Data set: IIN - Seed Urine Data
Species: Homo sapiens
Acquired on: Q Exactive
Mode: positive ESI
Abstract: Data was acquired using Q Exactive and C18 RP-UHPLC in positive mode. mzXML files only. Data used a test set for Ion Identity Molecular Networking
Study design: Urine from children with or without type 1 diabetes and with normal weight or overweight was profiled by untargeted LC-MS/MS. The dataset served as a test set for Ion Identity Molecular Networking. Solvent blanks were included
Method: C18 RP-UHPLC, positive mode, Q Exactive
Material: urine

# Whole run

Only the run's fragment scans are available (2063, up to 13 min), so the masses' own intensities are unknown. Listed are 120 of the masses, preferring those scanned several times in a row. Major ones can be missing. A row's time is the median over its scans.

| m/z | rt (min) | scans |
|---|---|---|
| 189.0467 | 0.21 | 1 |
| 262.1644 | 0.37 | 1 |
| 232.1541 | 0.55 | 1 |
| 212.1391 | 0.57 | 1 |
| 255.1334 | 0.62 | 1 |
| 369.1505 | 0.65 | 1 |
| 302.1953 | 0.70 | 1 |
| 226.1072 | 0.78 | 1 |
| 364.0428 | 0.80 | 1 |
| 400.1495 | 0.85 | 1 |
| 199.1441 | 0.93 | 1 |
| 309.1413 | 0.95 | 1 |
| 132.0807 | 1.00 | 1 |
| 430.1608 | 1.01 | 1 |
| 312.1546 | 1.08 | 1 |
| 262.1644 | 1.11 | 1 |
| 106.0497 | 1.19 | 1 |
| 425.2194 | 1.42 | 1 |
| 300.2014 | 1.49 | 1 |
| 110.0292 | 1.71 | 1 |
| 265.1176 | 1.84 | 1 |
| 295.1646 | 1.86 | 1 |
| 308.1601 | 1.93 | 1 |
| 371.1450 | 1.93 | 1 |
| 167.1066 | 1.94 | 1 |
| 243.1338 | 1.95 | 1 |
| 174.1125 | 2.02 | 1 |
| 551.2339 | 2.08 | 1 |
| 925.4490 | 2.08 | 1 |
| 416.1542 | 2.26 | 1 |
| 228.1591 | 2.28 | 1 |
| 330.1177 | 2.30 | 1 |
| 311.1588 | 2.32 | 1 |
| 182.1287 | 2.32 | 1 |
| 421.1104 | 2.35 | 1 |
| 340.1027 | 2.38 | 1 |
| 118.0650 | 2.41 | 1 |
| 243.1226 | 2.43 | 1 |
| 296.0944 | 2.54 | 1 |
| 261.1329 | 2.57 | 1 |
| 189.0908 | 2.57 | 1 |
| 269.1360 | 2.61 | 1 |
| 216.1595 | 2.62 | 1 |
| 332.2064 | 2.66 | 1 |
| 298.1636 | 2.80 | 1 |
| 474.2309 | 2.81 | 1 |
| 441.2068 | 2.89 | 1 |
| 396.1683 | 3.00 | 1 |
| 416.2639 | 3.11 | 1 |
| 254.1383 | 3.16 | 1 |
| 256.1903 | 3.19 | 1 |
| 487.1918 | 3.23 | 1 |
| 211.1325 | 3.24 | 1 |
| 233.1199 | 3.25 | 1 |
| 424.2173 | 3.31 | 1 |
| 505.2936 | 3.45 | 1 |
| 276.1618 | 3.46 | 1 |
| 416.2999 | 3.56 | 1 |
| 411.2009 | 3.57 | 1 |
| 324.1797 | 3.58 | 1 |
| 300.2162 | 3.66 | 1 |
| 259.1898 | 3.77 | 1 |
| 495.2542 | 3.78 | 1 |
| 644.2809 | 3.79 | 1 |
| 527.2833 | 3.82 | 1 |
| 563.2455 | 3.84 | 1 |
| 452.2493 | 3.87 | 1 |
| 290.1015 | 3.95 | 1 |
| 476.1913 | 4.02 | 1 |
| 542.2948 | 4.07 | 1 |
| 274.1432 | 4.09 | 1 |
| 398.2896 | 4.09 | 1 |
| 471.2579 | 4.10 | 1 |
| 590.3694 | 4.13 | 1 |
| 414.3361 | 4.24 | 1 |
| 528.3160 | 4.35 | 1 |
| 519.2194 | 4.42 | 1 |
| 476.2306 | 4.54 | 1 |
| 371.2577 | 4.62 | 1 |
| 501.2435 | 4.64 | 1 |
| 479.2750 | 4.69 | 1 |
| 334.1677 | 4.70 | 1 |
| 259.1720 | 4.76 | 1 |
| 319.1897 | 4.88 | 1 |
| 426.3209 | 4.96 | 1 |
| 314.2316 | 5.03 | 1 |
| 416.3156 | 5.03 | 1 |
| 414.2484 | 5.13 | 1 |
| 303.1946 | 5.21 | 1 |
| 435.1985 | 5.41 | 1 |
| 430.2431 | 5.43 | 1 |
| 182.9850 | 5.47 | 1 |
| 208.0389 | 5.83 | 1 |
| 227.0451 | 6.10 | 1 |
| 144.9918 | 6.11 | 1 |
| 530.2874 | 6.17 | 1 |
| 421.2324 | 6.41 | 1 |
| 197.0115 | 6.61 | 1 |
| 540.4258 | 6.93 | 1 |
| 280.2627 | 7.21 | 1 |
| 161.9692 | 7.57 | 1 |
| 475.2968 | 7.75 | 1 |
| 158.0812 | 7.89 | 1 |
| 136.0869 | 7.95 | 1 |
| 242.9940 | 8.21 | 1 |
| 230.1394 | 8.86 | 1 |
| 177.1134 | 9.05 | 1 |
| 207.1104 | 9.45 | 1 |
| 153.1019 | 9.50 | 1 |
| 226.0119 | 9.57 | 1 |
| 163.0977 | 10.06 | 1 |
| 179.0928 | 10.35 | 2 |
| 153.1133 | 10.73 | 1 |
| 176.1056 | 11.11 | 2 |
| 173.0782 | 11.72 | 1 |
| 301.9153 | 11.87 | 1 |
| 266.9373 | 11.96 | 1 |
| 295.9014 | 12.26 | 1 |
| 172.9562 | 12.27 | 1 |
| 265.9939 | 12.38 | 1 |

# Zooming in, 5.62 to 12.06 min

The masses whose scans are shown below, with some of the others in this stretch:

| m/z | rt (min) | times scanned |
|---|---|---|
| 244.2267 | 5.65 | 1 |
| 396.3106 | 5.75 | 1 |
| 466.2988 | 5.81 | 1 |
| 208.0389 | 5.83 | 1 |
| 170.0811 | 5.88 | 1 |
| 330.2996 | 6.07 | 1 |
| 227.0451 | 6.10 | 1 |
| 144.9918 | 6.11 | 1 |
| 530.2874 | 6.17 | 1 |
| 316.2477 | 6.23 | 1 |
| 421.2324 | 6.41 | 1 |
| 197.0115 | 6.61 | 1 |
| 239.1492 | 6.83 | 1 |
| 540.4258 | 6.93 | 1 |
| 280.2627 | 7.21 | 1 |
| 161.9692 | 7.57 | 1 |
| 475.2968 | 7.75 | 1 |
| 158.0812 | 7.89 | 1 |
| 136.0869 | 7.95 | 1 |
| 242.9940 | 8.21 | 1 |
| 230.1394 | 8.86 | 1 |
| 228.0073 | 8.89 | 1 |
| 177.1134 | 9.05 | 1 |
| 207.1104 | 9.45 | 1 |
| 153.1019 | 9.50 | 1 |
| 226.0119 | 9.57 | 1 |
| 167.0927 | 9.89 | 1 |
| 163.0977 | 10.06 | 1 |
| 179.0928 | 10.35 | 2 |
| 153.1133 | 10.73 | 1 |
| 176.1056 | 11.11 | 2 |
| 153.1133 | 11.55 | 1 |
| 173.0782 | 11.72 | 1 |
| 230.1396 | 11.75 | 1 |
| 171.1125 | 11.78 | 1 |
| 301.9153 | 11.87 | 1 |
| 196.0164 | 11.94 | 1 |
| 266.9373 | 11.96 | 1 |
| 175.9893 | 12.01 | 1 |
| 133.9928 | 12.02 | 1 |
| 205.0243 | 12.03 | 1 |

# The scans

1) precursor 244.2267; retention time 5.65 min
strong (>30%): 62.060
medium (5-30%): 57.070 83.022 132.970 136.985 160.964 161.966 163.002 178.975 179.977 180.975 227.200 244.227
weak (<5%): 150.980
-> Assigned product ions: 227.200 C14H27O2+, 62.060 C2H8NO+, 57.070 C4H9+. [M+H]+ of NAE 12:0, C14H29NO2 (rule-based lipid annotation). Branching and the place of the chain on the backbone are not determined.

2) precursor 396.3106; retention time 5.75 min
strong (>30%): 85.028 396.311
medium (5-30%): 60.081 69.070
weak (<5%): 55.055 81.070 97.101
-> Fragments: 85.028 C4H5O2+, 69.070 C5H9+, 60.081 C3H10N+. Composition C23H42NO4+; not identified further. Confidence 1.00.

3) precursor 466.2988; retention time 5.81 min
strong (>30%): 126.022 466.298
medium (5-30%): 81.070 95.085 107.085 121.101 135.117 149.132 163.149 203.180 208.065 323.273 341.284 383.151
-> Assigned product ions: 323.273 C24H35+, 126.022 C2H8NO3S+. Composition C26H44NO4S+; not identified further. Confidence 1.00. Likely class: Steroids and steroid derivatives.

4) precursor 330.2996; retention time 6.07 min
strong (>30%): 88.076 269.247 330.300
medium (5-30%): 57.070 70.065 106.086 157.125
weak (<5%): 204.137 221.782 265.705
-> Peaks explained: 269.247 C17H33O2+, 106.086 C4H12NO2+, 88.076 C4H10NO+, 70.065 C4H8N+, 57.070 C4H9+. Composition C19H40NO3+; not identified further. Confidence 1.00. Likely class: Fatty Acyls.

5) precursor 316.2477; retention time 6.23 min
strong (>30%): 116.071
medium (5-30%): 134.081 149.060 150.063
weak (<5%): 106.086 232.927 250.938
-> Fragment formulas: 149.060 C9H9O2+, 134.081 C5H12NO3+, 116.071 C5H10NO2+. Composition C17H34NO4+; not identified further. Confidence 1.00. Likely class: Fatty Acyls.

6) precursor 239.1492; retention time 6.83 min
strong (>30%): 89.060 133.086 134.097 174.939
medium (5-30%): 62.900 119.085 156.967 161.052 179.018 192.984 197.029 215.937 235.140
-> Composition C10H23O6+; not identified further. May be an in-source fragment. Confidence 0.90.

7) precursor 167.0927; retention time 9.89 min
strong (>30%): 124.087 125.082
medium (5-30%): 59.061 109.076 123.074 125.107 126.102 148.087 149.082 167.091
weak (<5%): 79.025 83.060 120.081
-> Assigned product ions: 149.082 C7H9N4+, 125.082 C5H9N4+, 124.087 C6H10N3+. Composition C7H11N4O+; not identified further. Confidence 0.97.

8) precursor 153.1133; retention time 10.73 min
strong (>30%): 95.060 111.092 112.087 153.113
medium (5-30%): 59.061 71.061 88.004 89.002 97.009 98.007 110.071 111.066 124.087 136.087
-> Assigned product ions: 112.087 C5H10N3+, 111.092 C6H11N2+. Composition C7H13N4+; not identified further. Confidence 0.99.

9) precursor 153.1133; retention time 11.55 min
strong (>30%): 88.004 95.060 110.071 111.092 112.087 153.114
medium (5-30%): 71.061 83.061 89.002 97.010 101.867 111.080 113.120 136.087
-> Fragment formulas: 112.087 C5H10N3+, 111.092 C6H11N2+, 95.060 C5H7N2+. Composition C7H13N4+; not identified further. Confidence 1.00.

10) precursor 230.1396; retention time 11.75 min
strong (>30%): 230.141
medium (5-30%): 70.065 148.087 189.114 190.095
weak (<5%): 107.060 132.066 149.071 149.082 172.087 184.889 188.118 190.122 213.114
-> Fragments: 189.114 C10H13N4+, 172.087 C10H10N3+, 148.087 C8H10N3+, 70.065 C4H8N+. Best ion formula, uncertain: C12H16N5+. Confidence 0.74.

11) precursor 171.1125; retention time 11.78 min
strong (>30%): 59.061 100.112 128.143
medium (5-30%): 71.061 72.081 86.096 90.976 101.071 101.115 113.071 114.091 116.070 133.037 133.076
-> Assigned ions: 100.112 C6H14N+, 59.061 C2H7N2+. Composition C8H15N2O2+; not identified further. Confidence 0.94.

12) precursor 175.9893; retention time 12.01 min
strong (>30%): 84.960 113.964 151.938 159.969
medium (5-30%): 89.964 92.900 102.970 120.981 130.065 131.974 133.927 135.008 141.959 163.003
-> Reads as inorganic or metal-containing ion. Confidence 0.80.

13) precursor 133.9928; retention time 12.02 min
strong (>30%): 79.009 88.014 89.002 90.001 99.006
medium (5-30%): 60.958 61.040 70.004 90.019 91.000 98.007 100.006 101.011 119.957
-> Neutral losses: H2S to 100.006.

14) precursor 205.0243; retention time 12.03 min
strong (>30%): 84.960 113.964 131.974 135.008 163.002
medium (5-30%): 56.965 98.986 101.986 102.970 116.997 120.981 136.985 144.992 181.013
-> Reads as inorganic or metal-containing ion. Confidence 0.80.

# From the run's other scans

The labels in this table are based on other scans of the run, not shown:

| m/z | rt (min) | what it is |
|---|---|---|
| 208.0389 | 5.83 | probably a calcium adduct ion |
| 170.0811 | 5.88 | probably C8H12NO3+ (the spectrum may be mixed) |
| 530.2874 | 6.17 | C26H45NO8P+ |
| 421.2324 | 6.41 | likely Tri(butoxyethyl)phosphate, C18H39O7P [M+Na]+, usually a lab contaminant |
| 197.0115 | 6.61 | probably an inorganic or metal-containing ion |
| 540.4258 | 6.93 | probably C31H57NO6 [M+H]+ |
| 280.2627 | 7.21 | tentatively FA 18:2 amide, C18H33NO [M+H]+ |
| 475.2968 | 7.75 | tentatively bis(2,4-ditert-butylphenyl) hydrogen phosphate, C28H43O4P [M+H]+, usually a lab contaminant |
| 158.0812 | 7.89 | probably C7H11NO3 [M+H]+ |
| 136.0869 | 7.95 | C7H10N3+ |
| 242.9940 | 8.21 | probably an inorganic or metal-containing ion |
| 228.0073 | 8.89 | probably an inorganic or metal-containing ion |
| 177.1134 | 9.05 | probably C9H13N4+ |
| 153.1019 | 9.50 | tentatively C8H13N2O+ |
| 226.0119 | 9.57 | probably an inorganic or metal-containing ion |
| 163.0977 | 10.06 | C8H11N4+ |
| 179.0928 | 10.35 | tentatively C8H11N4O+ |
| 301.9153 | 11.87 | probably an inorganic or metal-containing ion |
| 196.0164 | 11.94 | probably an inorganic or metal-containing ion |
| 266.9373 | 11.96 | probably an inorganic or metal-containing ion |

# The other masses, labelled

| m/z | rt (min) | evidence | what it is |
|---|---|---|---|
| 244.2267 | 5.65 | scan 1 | NAE 12:0, C14H29NO2 [M+H]+ |
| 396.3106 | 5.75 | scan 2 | C23H42NO4+ |
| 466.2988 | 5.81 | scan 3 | C26H44NO4S+ |
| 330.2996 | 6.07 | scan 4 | C19H40NO3+ |
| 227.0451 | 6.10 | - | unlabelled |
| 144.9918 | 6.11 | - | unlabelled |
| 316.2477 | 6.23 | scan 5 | C17H34NO4+ |
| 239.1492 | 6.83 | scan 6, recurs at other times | probably C10H23O6+ (perhaps background, or a peak's tail) |
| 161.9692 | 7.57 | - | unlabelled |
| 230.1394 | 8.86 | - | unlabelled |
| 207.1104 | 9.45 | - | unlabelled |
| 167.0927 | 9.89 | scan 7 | C7H11N4O+ |
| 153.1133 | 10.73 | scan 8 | C7H13N4+ |
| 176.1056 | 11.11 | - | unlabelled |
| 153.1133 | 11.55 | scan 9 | C7H13N4+ |
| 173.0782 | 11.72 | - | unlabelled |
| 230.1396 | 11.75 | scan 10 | tentatively C12H16N5+ |
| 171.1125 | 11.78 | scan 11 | C8H15N2O2+ |
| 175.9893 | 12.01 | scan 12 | probably an inorganic or metal-containing ion |
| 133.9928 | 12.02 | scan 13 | unlabelled |
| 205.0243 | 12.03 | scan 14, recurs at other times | probably an inorganic or metal-containing ion (perhaps background, or a peak's tail) |